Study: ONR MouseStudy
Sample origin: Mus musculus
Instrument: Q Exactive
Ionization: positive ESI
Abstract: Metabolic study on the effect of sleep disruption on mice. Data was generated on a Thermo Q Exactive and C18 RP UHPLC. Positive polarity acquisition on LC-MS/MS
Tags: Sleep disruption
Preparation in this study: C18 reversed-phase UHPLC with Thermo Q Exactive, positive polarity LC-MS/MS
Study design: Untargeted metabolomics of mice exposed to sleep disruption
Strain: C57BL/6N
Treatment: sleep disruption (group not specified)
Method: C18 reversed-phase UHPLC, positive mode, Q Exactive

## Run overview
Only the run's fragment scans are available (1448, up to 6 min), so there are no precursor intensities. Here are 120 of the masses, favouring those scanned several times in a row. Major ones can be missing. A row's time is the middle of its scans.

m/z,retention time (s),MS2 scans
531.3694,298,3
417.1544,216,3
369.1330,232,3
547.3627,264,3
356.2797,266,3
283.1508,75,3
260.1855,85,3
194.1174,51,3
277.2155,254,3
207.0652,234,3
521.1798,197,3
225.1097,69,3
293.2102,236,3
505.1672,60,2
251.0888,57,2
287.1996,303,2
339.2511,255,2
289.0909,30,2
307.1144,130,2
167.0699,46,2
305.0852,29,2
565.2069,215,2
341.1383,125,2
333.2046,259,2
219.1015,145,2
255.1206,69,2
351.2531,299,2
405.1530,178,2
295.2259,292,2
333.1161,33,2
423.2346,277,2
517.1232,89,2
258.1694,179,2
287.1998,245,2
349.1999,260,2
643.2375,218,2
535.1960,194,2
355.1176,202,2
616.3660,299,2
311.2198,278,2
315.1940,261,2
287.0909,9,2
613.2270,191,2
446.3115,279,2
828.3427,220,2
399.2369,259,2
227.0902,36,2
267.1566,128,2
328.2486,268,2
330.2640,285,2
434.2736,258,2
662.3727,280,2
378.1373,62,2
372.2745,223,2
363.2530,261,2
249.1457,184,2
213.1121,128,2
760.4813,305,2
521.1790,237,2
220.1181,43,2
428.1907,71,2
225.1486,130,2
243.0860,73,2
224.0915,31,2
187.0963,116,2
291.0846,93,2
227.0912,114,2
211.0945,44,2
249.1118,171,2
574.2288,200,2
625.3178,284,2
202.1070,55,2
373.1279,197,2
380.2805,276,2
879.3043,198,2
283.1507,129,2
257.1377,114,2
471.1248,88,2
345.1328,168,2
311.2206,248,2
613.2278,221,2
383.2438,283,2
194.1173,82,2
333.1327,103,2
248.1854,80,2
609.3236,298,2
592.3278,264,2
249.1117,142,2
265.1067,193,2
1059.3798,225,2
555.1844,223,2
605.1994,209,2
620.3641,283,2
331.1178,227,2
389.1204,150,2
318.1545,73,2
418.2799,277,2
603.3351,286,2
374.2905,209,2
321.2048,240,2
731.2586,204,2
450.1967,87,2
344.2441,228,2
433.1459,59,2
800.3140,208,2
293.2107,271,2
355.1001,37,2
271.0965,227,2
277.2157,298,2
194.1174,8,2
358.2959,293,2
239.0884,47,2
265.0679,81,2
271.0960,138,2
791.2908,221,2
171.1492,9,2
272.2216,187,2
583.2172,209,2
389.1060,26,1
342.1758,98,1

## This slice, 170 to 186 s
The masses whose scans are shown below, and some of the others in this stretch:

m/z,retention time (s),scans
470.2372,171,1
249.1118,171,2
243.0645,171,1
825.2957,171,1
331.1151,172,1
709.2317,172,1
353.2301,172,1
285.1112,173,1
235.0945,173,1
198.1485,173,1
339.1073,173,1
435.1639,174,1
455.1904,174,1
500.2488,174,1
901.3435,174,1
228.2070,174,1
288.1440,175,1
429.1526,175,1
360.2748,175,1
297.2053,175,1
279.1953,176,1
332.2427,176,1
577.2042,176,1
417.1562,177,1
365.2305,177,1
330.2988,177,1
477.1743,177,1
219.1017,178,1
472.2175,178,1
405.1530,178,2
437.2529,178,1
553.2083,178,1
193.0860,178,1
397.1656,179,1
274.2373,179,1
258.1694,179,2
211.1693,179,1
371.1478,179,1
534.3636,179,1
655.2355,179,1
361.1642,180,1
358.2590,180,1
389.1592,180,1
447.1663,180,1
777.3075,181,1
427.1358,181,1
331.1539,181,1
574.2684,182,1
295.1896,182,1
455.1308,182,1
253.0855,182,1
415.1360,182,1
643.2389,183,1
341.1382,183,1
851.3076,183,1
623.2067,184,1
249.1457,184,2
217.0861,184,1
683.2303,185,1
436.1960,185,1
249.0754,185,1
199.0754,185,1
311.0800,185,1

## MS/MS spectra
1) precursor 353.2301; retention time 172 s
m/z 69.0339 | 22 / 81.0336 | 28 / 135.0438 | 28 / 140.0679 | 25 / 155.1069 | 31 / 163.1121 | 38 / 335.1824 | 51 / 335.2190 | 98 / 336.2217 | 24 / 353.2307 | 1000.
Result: Best ion formula, uncertain: C20H33O5+. This scan alone may not settle the call.
Assigned peaks:
- 69.0339 C4H5O+
- 81.0336 C5H5O+
- 135.0438 C8H7O2+
- 155.1069 C9H15O2+
- 163.1121 C11H15O+
- 353.2307 C20H33O5+ (precursor)

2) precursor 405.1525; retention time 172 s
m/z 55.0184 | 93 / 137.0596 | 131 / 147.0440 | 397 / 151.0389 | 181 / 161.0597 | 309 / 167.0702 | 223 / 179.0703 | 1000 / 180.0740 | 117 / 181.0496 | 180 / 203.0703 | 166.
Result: Ion C21H25O8+, likely [M+H]+ of C21H24O8; structure open.
Assigned peaks:
- 55.0184 C3H3O+
- 147.0440 C9H7O2+
- 151.0389 C8H7O3+
- 161.0597 C10H9O2+
- 167.0702 C9H11O3+
- 179.0703 C10H11O3+
- 181.0496 C9H9O4+
- 203.0703 C12H11O3+

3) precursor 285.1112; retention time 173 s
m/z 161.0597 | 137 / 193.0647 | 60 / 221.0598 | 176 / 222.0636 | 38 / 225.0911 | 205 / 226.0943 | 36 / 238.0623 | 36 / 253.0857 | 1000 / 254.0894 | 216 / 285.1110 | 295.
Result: Ion formula C17H17O4+; adduct and structure open.
Candidates for C17H18O5 [M+H-H2O]+, with the chance of each:
- 40% guaiacyl chalcone, COc1cc(C=CC(O)c2ccc(O)c(OC)c2)ccc1O
- 60% not listed
Assigned peaks:
- 161.0597 C10H9O2+
- 193.0647 C14H9O+ loss of C3H8O3
- 221.0598 C15H9O2+
- 225.0911 C15H13O2+ loss of C2H4O2
- 253.0857 C16H13O3+ loss of CH4O
- 285.1110 C17H17O4+ (precursor)

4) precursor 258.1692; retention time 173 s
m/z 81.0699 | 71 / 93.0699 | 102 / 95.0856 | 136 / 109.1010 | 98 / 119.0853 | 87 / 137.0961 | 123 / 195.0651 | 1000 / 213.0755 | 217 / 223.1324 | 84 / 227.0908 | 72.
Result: Best ion formula, uncertain: C13H24NO4+. This scan alone may not settle the call. Much of the strong signal is not assigned to this ion.

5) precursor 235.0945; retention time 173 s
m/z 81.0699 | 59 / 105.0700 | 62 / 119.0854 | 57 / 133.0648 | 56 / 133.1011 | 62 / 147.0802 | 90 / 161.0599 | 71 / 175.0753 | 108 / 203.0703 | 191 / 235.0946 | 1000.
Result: Ion C11H16NaO4+, likely [M+Na]+ of C11H16O4; structure open. Another ion of the same compound would help confirm this.
Assigned peaks:
- 81.0699 C6H9+
- 105.0700 C8H9+
- 119.0854 C9H11+
- 133.0648 C9H9O+
- 133.1011 C10H13+
- 147.0802 C10H11O+
- 161.0599 C10H9O2+
- 175.0753 C11H11O2+
- 235.0946 C11H16NaO4+ (precursor)

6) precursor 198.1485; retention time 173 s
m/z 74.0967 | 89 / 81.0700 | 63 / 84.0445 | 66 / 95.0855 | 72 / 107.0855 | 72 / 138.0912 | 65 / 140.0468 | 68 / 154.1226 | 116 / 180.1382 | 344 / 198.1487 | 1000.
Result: Ion formula C11H20NO2+; adduct and structure open.
Assigned peaks:
- 74.0967 C4H12N+
- 81.0700 C6H9+
- 84.0445 C4H6NO+
- 95.0855 C7H11+
- 107.0855 C8H11+ loss of C3H9NO2
- 138.0912 C8H12NO+ loss of C3H8O
- 154.1226 C9H16NO+ loss of C2H4O
- 180.1382 C11H18NO+ loss of H2O
- 198.1487 C11H20NO2+ (precursor)

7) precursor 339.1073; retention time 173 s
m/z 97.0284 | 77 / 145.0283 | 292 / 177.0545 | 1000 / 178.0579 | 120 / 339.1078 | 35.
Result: [M+H-H2O]+ of C16H20O9; a weak lead is HY-N2723, COc1cc(C=CC(=O)OCC2OC(O)C(O)C(O)C2O)ccc1O or something close to it. Likely class: Cinnamic acids and derivatives.
Candidates for C16H20O9 [M+H-H2O]+, with the chance of each:
- 19% HY-N2723, COc1cc(C=CC(=O)OCC2OC(O)C(O)C(O)C2O)ccc1O
- 14% Feruloyl Hexoside, COc1cc(C=CC(=O)OC2OC(CO)C(O)C(O)C2O)ccc1O
- 67% not listed
Assigned peaks:
- 97.0284 C5H5O2+
- 145.0283 C9H5O2+
- 177.0545 C10H9O3+
- 339.1078 C16H19O8+ (precursor)

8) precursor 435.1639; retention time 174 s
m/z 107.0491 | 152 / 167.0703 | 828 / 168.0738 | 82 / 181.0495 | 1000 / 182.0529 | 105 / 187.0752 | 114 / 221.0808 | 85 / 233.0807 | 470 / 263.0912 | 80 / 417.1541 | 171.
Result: Ion C22H27O9+, likely [M+H]+ of C22H26O9; structure open. Likely class: Furanoid lignans.
Candidates for C22H26O9 [M+H]+, with the chance of each:
- 45% Ciwujiatone, COc1cc(C(=O)C2COC(c3cc(OC)c(O)c(OC)c3)C2CO)cc(OC)c1O
- 3% COc1cc(C2OCC3C2COC3(O)c2cc(OC)c(O)c(OC)c2)cc(OC)c1O (in silico)
- 52% not listed
Assigned peaks:
- 107.0491 C7H7O+
- 167.0703 C9H11O3+
- 181.0495 C9H9O4+
- 187.0752 C12H11O2+
- 221.0808 C12H13O4+
- 233.0807 C13H13O4+
- 263.0912 C14H15O5+
- 417.1541 C22H25O8+ loss of H2O

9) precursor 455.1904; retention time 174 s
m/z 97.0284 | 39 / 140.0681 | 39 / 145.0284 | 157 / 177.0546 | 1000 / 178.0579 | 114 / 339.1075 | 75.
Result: Ion C22H31O10+, likely [M+H]+ of C22H30O10; structure open. Likely class: Cinnamic acids and derivatives.
Candidates for C22H30O10 [M+H]+, with the chance of each:
- 17% COc1cc(C=CC(=O)OCC2OC(OC3CCCCC3O)C(O)C(O)C2O)ccc1O (in silico)
- 83% not listed
Assigned peaks:
- 145.0284 C9H5O2+
- 177.0546 C10H9O3+
- 339.1075 C16H19O8+

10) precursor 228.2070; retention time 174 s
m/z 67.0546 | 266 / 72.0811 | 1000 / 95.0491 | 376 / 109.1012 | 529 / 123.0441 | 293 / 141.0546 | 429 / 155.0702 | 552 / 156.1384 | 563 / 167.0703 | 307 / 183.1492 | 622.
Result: Ion formula C12H26N3O+; adduct and structure open. This scan alone may not settle the call.
Assigned peaks:
- 67.0546 C5H7+
- 72.0811 C4H10N+
- 95.0491 C6H7O+
- 109.1012 C8H13+
- 156.1384 C9H18NO+ loss of C3H8N2
- 183.1492 C10H19N2O+ loss of C2H7N

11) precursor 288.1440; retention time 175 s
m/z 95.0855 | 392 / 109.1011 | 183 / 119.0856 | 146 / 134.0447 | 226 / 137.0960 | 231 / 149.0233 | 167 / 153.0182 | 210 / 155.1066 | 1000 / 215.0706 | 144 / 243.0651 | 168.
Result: Ion C13H22NO6+, likely [M+H]+ of C13H21NO6; structure open. Likely class: Carboxylic acids and derivatives.
Assigned peaks:
- 95.0855 C7H11+
- 109.1011 C8H13+
- 119.0856 C9H11+
- 134.0447 C4H8NO4+
- 137.0960 C9H13O+
- 149.0233 C8H5O3+
- 153.0182 C7H5O4+
- 155.1066 C9H15O2+

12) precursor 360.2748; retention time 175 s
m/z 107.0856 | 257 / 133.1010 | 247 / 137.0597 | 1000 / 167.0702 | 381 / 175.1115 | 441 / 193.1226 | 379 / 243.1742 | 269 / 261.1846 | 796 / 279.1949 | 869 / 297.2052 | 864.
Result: Candidate ion formulas, none certain: C19H38NO5+, score 0.68. Under C19H38NO5+: assigned product ions: 297.2052 C17H29O4+, 279.1949 C17H27O3+, 261.1846 C17H25O2+, 243.1742 C17H23O+, 193.1226 C12H17O2+, 175.1115 C12H15O+, 167.0702 C9H11O3+, 133.1010 C10H13+, 107.0856 C8H11+. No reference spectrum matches.

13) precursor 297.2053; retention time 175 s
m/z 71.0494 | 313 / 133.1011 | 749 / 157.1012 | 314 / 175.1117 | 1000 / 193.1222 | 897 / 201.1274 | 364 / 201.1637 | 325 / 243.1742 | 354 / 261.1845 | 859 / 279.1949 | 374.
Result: Ion C17H29O4+, likely [M+H]+ of C17H28O4; structure open.
Candidates for C17H28O4 [M+H]+, with the chance of each:
- 11% Albocycline K3, CC1=CC=CC(C)(O)CCC(=O)OC(C)C(C)CCC1O
- 7% 2,3-dihydrocineromycin B, CC1=CCCC(C)C(C)OC(=O)CCC(C)(O)C=CC1O
- 82% not listed
Assigned peaks:
- 71.0494 C4H7O+
- 133.1011 C10H13+
- 157.1012 C12H13+
- 193.1222 C12H17O2+
- 201.1274 C14H17O+
- 201.1637 C15H21+
- 243.1742 C17H23O+ loss of 3 H2O
- 261.1845 C17H25O2+ loss of 2 H2O
- 279.1949 C17H27O3+ loss of H2O

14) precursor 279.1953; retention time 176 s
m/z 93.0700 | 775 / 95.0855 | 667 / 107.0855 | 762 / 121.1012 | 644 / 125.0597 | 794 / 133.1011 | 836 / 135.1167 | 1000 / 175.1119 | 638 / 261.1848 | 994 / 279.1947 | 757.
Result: Elutes with scan 13, and together they fit one molecule, C17H28O4, as [M+H]+ there and [M+H-H2O]+ here. That would make the ion C17H27O3+.
Assigned peaks:
- 93.0700 C7H9+
- 95.0855 C7H11+
- 107.0855 C8H11+
- 121.1012 C9H13+
- 125.0597 C7H9O2+
- 133.1011 C10H13+
- 135.1167 C10H15+
- 175.1119 C12H15O+
- 261.1848 C17H25O2+ loss of H2O
- 279.1947 C17H27O3+ (precursor)

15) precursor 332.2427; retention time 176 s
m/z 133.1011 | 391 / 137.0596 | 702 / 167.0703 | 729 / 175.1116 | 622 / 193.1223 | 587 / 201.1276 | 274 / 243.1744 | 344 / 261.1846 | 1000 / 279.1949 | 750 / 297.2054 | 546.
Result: Ion C17H34NO5+, likely [M+NH4]+ of C17H30O5; structure open.
Assigned peaks:
- 133.1011 C10H13+
- 167.0703 C9H11O3+
- 175.1116 C12H15O+
- 201.1276 C14H17O+
- 243.1744 C17H23O+
- 261.1846 C17H25O2+
- 279.1949 C17H27O3+ loss of 2 H2O + NH3
- 297.2054 C17H29O4+ loss of H2O + NH3

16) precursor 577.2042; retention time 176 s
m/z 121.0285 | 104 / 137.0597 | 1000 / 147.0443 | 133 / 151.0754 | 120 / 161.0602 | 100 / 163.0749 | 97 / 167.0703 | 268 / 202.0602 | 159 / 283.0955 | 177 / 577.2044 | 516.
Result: Candidate ion formulas, none certain: C30H34NaO10+, score 0.22. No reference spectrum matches.

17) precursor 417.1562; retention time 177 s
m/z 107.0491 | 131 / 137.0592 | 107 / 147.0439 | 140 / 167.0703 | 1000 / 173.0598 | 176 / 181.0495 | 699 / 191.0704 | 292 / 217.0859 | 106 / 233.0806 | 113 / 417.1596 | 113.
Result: Appears at about the same time as scan 8, and together they fit one molecule, C22H26O9, as [M+H]+ there and [M+H-H2O]+ here. Tentatively Ciwujiatone, COc1cc(C(=O)C2COC(c3cc(OC)c(O)c(OC)c3)C2CO)cc(OC)c1O (C22H26O9, [M+H-H2O]+). Likely class: Furanoid lignans.
Candidates for C22H26O9 [M+H-H2O]+, with the chance of each:
- 55% Ciwujiatone, COc1cc(C(=O)C2COC(c3cc(OC)c(O)c(OC)c3)C2CO)cc(OC)c1O
- 3% COc1cc(C2OCC3C2COC3(O)c2cc(OC)c(O)c(OC)c2)cc(OC)c1O (in silico)
- 42% not listed
Assigned peaks:
- 107.0491 C7H7O+
- 147.0439 C9H7O2+
- 167.0703 C9H11O3+
- 173.0598 C11H9O2+
- 181.0495 C9H9O4+
- 191.0704 C11H11O3+
- 217.0859 C13H13O3+
- 233.0806 C13H13O4+

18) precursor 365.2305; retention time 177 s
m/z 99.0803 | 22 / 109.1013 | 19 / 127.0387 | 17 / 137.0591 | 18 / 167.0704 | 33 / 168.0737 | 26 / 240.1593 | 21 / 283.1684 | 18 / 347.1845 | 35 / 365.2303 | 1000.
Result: Best ion formula, uncertain: C21H33O5+. Another ion of the same compound would help confirm this.
Assigned peaks:
- 99.0803 C6H11O+
- 109.1013 C8H13+
- 127.0387 C6H7O3+
- 167.0704 C9H11O3+
- 283.1684 C19H23O2+
- 365.2303 C21H33O5+ (precursor)

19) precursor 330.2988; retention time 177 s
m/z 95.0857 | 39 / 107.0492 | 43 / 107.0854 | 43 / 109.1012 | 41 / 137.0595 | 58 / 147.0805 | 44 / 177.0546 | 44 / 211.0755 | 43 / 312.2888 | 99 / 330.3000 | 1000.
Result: Best ion formula, uncertain: C19H40NO3+. This spectrum alone may not be enough to confirm it.
Assigned peaks:
- 95.0857 C7H11+
- 107.0492 C7H7O+
- 107.0854 C8H11+
- 109.1012 C8H13+
- 312.2888 C19H38NO2+ loss of H2O
- 330.3000 C19H40NO3+ (precursor)

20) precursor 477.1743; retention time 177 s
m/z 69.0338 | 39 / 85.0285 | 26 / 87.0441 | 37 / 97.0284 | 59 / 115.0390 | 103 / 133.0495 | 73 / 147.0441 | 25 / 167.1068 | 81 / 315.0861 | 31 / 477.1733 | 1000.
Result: Elutes with scan 9, and together they fit one molecule, C22H30O10, as [M+H]+ there and [M+Na]+ here. So this ion is probably C22H30NaO10+.
Assigned peaks:
- 69.0338 C4H5O+
- 85.0285 C4H5O2+
- 87.0441 C4H7O2+
- 97.0284 C5H5O2+
- 115.0390 C5H7O3+
- 133.0495 C5H9O4+
- 147.0441 C9H7O2+
- 167.1068 C10H15O2+
- 477.1733 C22H30NaO10+ (precursor)

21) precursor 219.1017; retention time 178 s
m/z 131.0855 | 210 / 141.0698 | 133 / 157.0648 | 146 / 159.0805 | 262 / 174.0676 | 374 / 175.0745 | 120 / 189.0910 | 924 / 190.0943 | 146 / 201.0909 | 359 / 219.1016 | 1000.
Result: Ion formula C13H15O3+; adduct and structure open.
Assigned peaks:
- 131.0855 C10H11+ loss of C3H4O3
- 141.0698 C11H9+ loss of C2H6O3
- 157.0648 C11H9O+ loss of C2H6O2
- 159.0805 C11H11O+ loss of C2H4O2
- 174.0676 C11H10O2+•
- 175.0745 C11H11O2+ loss of C2H4O
- 189.0910 C12H13O2+ loss of CH2O
- 201.0909 C13H13O2+ loss of H2O
- 219.1016 C13H15O3+ (precursor)

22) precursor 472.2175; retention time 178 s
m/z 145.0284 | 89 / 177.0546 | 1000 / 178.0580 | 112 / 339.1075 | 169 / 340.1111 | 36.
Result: Appears at about the same time as scan 9, and the two masses fit one molecule, C22H30O10, as [M+H]+ there and [M+NH4]+ here. So this ion is probably C22H34NO10+.
Assigned peaks:
- 145.0284 C9H5O2+
- 177.0546 C10H9O3+
- 339.1075 C16H19O8+

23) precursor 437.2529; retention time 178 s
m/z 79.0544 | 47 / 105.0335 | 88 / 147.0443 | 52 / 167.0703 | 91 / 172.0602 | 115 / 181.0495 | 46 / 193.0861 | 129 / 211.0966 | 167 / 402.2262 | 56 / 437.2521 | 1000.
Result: Small ions: 79.0544 C6H7+. Formula: undetermined. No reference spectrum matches.

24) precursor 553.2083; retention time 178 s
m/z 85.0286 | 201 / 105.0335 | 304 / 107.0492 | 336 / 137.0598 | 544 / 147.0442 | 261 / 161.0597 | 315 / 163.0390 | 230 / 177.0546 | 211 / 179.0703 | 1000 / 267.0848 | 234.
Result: Ion formula C30H33O10+; adduct and structure open.
Assigned peaks:
- 85.0286 C4H5O2+
- 105.0335 C7H5O+
- 107.0492 C7H7O+
- 147.0442 C9H7O2+
- 161.0597 C10H9O2+
- 163.0390 C9H7O3+
- 177.0546 C10H9O3+
- 179.0703 C10H11O3+
- 267.0848 C13H15O6+

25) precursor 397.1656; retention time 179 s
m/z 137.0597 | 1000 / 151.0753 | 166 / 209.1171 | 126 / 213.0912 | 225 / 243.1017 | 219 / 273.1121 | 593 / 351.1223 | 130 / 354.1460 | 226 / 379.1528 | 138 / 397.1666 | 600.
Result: Ion formula C23H25O6+; adduct and structure open.
Assigned peaks:
- 151.0753 C9H11O2+
- 209.1171 C12H17O3+
- 213.0912 C14H13O2+
- 243.1017 C15H15O3+
- 273.1121 C16H17O4+
- 351.1223 C21H19O5+ loss of C2H6O
- 354.1460 C21H22O5+•
- 379.1528 C23H23O5+ loss of H2O
- 397.1666 C23H25O6+ (precursor)

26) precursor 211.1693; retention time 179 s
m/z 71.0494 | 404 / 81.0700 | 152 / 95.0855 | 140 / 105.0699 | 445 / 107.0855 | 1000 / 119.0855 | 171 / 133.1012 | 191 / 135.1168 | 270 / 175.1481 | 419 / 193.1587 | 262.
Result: Ion formula C13H23O2+; adduct and structure open.
Assigned peaks:
- 71.0494 C4H7O+
- 81.0700 C6H9+
- 95.0855 C7H11+
- 105.0699 C8H9+
- 107.0855 C8H11+
- 133.1012 C10H13+
- 135.1168 C10H15+ loss of C3H8O2
- 175.1481 C13H19+ loss of 2 H2O
- 193.1587 C13H21O+ loss of H2O

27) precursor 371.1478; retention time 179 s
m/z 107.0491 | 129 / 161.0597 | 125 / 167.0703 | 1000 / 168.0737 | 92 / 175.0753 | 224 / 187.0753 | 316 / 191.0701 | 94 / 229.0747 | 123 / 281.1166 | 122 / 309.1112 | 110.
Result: Best ion formula, uncertain: C21H23O6+.
Candidates for C21H24O7 [M+H-H2O]+, with the chance of each:
- 20% Simulanol, COc1cc(C2Oc3c(OC)cc(C=CCO)cc3C2CO)cc(OC)c1O
- 80% not listed
Assigned peaks:
- 107.0491 C7H7O+
- 161.0597 C10H9O2+
- 167.0703 C9H11O3+
- 175.0753 C11H11O2+
- 187.0753 C12H11O2+
- 191.0701 C11H11O3+
- 281.1166 C18H17O3+ loss of C3H6O3
- 309.1112 C19H17O4+ loss of C2H6O2

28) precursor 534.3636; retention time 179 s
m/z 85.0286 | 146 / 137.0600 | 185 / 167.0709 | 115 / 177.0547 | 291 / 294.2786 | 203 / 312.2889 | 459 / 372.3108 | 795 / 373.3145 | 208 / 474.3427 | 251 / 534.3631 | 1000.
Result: Best ion formula, uncertain: C27H52NO9+.
Assigned peaks:
- 85.0286 C4H5O2+
- 167.0709 C9H11O3+
- 177.0547 C10H9O3+
- 294.2786 C19H36NO+
- 312.2889 C19H38NO2+
- 372.3108 C21H42NO4+
- 474.3427 C25H48NO7+ loss of C2H4O2
- 534.3631 C27H52NO9+ (precursor)

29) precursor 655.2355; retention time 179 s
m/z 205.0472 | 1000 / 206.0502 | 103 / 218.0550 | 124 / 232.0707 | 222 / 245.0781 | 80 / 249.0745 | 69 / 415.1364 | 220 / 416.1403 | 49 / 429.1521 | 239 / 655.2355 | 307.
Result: Ion C32H40NaO13+, likely [M+Na]+ of C32H40O13; structure open.
Candidates for C32H40O13 [M+Na]+, with the chance of each:
- 8% COc1cc(C(O)C(CO)Oc2c(OC)cc(C(O)C(CO)Oc3c(OC)cc(C=CCO)cc3OC)cc2OC)ccc1O (in silico)
- 3% COc1cc(C(O)C(CO)Oc2c(OC)cc(C=CCO)cc2OC)ccc1OC(CO)C(O)c1cc(OC)c(O)c(OC)c1 (in silico)
- 89% not listed
Assigned peaks:
- 205.0472 C9H10NaO4+
- 218.0550 C10H11NaO4+•
- 232.0707 C11H13NaO4+•
- 245.0781 C12H14NaO4+
- 655.2355 C32H40NaO13+ (precursor)

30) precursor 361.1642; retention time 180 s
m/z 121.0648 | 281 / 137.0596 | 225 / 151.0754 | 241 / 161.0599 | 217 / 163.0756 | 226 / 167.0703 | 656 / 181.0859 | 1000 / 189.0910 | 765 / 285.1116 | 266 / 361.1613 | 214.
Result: Ion formula C20H25O6+; adduct and structure open.
Assigned peaks:
- 121.0648 C8H9O+
- 151.0754 C9H11O2+
- 161.0599 C10H9O2+
- 163.0756 C10H11O2+
- 167.0703 C9H11O3+
- 181.0859 C10H13O3+
- 189.0910 C12H13O2+
- 285.1116 C17H17O4+ loss of C3H8O2
- 361.1613 C20H25O6+ (precursor)

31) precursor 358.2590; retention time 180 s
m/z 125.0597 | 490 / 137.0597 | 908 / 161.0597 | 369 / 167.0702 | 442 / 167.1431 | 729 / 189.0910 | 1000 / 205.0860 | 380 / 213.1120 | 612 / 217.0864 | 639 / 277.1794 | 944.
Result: Ion C19H36NO5+, likely [M+NH4]+ of C19H32O5; structure open.
Assigned peaks:
- 125.0597 C7H9O2+
- 161.0597 C10H9O2+
- 167.0702 C9H11O3+
- 167.1431 C11H19O+
- 189.0910 C12H13O2+
- 213.1120 C11H17O4+
- 277.1794 C17H25O3+

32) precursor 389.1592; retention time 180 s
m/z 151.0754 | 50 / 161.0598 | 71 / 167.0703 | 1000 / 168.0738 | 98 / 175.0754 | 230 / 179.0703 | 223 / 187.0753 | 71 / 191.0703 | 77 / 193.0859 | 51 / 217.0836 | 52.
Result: Ion C21H25O7+, likely [M+H]+ of C21H24O7; structure open.
Candidates for C21H24O7 [M+H]+, with the chance of each:
- 18% Simulanol, COc1cc(C2Oc3c(OC)cc(C=CCO)cc3C2CO)cc(OC)c1O
- 5% Medioresil, COc1cc(C2OCC3C(c4cc(OC)c(O)c(OC)c4)OCC23)ccc1O
- 77% not listed
Assigned peaks:
- 151.0754 C9H11O2+
- 161.0598 C10H9O2+
- 167.0703 C9H11O3+
- 175.0754 C11H11O2+
- 179.0703 C10H11O3+
- 187.0753 C12H11O2+
- 191.0703 C11H11O3+
- 193.0859 C11H13O3+

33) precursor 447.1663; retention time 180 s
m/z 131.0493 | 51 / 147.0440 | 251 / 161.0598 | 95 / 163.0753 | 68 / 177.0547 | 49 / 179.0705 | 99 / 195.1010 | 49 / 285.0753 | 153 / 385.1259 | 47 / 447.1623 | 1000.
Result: Candidate ion formulas, none certain: C24H23N4O5+, score 0.21. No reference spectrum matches.

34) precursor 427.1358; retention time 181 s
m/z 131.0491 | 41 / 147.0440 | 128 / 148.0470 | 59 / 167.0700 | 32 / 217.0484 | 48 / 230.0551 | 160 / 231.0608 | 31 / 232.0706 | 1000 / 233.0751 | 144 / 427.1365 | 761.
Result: Appears at about the same time as scan 2, and together they fit one molecule, C21H24O8, as [M+H]+ there and [M+Na]+ here. The ion is then C21H24NaO8+.
Candidates for C21H24O8 [M+Na]+, with the chance of each:
- 10% Nitidanin, COc1cc(C2Oc3cc(C=CCO)cc(OC)c3OC2CO)cc(OC)c1O
- 10% COc1cc(C(=O)C(CO)Oc2c(OC)cc(C=CCO)cc2OC)ccc1O
- 80% not listed
Assigned peaks:
- 131.0491 C9H7O+
- 147.0440 C9H7O2+
- 230.0551 C11H11NaO4+•
- 232.0706 C11H13NaO4+•
- 427.1365 C21H24NaO8+ (precursor)

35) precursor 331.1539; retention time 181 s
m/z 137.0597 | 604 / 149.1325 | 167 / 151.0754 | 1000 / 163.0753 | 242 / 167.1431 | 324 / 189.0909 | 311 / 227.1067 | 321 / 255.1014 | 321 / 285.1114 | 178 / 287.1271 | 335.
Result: Ion formula C19H23O5+; adduct and structure open.
Assigned peaks:
- 149.1325 C11H17+
- 151.0754 C9H11O2+
- 163.0753 C10H11O2+
- 167.1431 C11H19O+
- 189.0909 C12H13O2+
- 227.1067 C15H15O2+
- 255.1014 C16H15O3+ loss of C3H8O2
- 285.1114 C17H17O4+ loss of C2H6O
- 287.1271 C17H19O4+ loss of C2H4O

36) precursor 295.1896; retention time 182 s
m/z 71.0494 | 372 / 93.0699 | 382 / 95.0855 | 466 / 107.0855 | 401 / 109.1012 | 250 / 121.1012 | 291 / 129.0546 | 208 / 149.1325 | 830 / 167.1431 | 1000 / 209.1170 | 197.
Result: Ion C17H27O4+, likely [M+H]+ of C17H26O4; structure open.
Assigned peaks:
- 71.0494 C4H7O+
- 93.0699 C7H9+
- 95.0855 C7H11+
- 107.0855 C8H11+
- 109.1012 C8H13+
- 121.1012 C9H13+
- 129.0546 C6H9O3+
- 149.1325 C11H17+
- 167.1431 C11H19O+
- 209.1170 C12H17O3+ loss of C5H10O

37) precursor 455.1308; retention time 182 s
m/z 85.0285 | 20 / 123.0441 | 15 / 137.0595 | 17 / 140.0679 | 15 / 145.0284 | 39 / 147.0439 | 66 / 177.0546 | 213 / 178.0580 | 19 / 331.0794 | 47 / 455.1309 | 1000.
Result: Ion C22H24NaO9+, likely [M+Na]+ of C22H24O9; structure open.
Assigned peaks:
- 85.0285 C4H5O2+
- 123.0441 C7H7O2+
- 145.0284 C9H5O2+
- 147.0439 C9H7O2+
- 177.0546 C10H9O3+
- 455.1309 C22H24NaO9+ (precursor)

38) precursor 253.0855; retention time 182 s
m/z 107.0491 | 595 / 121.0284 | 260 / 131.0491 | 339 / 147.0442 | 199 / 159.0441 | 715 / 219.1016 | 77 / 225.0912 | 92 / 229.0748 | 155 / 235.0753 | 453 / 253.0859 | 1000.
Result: Ion formula C16H13O3+; adduct and structure open.
Assigned peaks:
- 107.0491 C7H7O+
- 121.0284 C7H5O2+
- 131.0491 C9H7O+
- 147.0442 C9H7O2+
- 159.0441 C10H7O2+ loss of C6H6O
- 225.0912 C15H13O2+ loss of CO
- 235.0753 C16H11O2+ loss of H2O
- 253.0859 C16H13O3+ (precursor)

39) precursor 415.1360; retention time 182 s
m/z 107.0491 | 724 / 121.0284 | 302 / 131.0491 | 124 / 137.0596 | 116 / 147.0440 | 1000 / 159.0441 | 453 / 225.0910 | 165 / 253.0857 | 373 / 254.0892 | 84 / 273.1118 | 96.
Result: Ion formula C22H23O8+; adduct and structure open.
Assigned peaks:
- 107.0491 C7H7O+
- 121.0284 C7H5O2+
- 131.0491 C9H7O+
- 147.0440 C9H7O2+
- 159.0441 C10H7O2+
- 225.0910 C15H13O2+
- 253.0857 C16H13O3+
- 273.1118 C16H17O4+

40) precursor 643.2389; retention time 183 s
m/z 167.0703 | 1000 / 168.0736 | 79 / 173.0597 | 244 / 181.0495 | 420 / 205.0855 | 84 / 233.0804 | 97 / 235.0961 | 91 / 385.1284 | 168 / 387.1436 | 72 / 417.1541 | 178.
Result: Ion C33H39O13+, likely [M+H]+ of C33H38O13; structure open. Likely class: Furanoid lignans.
Assigned peaks:
- 167.0703 C9H11O3+
- 173.0597 C11H9O2+
- 181.0495 C9H9O4+
- 205.0855 C12H13O3+
- 233.0804 C13H13O4+
- 235.0961 C13H15O4+
- 385.1284 C21H21O7+
- 387.1436 C21H23O7+
- 417.1541 C22H25O8+

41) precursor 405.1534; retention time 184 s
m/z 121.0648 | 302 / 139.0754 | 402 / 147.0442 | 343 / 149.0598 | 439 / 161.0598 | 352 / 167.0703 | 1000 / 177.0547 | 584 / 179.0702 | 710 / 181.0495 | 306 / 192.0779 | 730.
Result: [M+H]+ of C21H24O8; a weak lead is Nitidanin, COc1cc(C2Oc3cc(C=CCO)cc(OC)c3OC2CO)cc(OC)c1O or something close to it.
Candidates for C21H24O8 [M+H]+, with the chance of each:
- 40% Nitidanin, COc1cc(C2Oc3cc(C=CCO)cc(OC)c3OC2CO)cc(OC)c1O
- 4% COc1cc(C=CC=O)ccc1OC(CO)C(O)c1cc(OC)c(O)c(OC)c1
- 4% C=CC(O)c1cc(OC)c2c(c1)OC(c1cc(OC)c(O)c(OC)c1)C(CO)O2
- 52% not listed
Assigned peaks:
- 121.0648 C8H9O+
- 139.0754 C8H11O2+
- 147.0442 C9H7O2+
- 149.0598 C9H9O2+
- 161.0598 C10H9O2+
- 167.0703 C9H11O3+
- 177.0547 C10H9O3+
- 179.0702 C10H11O3+
- 181.0495 C9H9O4+
- 192.0779 C11H12O3+•

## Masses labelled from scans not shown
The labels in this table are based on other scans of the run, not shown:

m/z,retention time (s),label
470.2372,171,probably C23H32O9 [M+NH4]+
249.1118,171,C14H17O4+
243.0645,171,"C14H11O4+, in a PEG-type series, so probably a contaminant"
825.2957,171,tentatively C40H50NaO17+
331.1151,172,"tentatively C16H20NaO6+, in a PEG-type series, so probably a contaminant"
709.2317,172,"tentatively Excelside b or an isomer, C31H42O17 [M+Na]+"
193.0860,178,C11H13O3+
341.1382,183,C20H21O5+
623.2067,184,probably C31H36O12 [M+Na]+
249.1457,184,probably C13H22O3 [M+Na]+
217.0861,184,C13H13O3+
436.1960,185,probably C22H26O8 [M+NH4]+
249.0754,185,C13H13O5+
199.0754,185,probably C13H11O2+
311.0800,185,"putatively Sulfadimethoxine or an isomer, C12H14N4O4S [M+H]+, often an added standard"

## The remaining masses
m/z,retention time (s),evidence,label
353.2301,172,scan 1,tentatively C20H33O5+
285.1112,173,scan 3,C17H17O4+
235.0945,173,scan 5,probably C11H16O4 [M+Na]+
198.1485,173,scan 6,C11H20NO2+
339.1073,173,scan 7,"tentatively HY-N2723 or an isomer, C16H20O9 [M+H-H2O]+"
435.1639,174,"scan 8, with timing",probably [M+H]+ of the molecule that gives 417.1562 (tentatively Ciwujiatone)
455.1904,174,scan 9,probably C22H30O10 [M+H]+
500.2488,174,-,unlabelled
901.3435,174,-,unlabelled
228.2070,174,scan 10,probably C12H26N3O+
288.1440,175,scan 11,probably C13H21NO6 [M+H]+
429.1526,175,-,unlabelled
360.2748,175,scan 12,unlabelled
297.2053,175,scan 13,probably C17H28O4 [M+H]+
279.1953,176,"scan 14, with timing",probably [M+H-H2O]+ of the molecule that gives 297.2053 (C17H28O4)
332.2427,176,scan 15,probably C17H30O5 [M+NH4]+
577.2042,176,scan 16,unlabelled
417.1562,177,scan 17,"tentatively Ciwujiatone, C22H26O9 [M+H-H2O]+"
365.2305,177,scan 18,tentatively C21H33O5+
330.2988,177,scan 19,tentatively C19H40NO3+
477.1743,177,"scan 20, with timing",probably [M+Na]+ of the molecule that gives 455.1904 (C22H30O10)
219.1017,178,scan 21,C13H15O3+
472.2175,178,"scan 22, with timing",probably [M+NH4]+ of the molecule that gives 455.1904 (C22H30O10)
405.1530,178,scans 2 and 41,"tentatively Nitidanin or an isomer, C21H24O8 [M+H]+"
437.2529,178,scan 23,unlabelled
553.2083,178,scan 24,C30H33O10+
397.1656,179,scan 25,C23H25O6+
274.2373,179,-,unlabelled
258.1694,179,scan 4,tentatively C13H24NO4+ (the spectrum may be mixed)
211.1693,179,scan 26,C13H23O2+
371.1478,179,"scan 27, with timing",probably [M+H-H2O]+ of the molecule that gives 389.1592 (C21H24O7)
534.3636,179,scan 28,tentatively C27H52NO9+
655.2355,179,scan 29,probably C32H40O13 [M+Na]+
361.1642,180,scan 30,C20H25O6+
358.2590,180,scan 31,probably C19H32O5 [M+NH4]+
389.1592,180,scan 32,probably C21H24O7 [M+H]+
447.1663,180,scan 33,unlabelled
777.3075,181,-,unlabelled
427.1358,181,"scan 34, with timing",probably [M+Na]+ of the molecule that gives 405.1530 (tentatively Nitidanin or an isomer)
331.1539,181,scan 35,C19H23O5+
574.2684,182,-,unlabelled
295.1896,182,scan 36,probably C17H26O4 [M+H]+
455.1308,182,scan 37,probably C22H24O9 [M+Na]+
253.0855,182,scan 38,C16H13O3+
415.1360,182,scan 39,C22H23O8+
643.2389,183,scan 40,probably C33H38O13 [M+H]+
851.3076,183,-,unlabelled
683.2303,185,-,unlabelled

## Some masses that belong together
- At 174 s, 3 masses probably come from one molecule, C22H30O10: 455.1904 [M+H]+, 477.1743 [M+Na]+ and 472.2175 [M+NH4]+.
- At 175 s, 2 masses probably come from one molecule, C17H28O4: 297.2053 [M+H]+ and 279.1953 [M+H-H2O]+.
- At 177 s, 2 masses probably come from one molecule, tentatively Ciwujiatone (C22H26O9): 417.1562 [M+H-H2O]+ and 435.1639 [M+H]+.
- At 178 s, 2 masses probably come from one molecule, tentatively Nitidanin or an isomer (C21H24O8): 405.1530 [M+H]+ and 427.1358 [M+Na]+.
- At 180 s, 2 masses probably come from one molecule, C21H24O7: 389.1592 [M+H]+ and 371.1478 [M+H-H2O]+.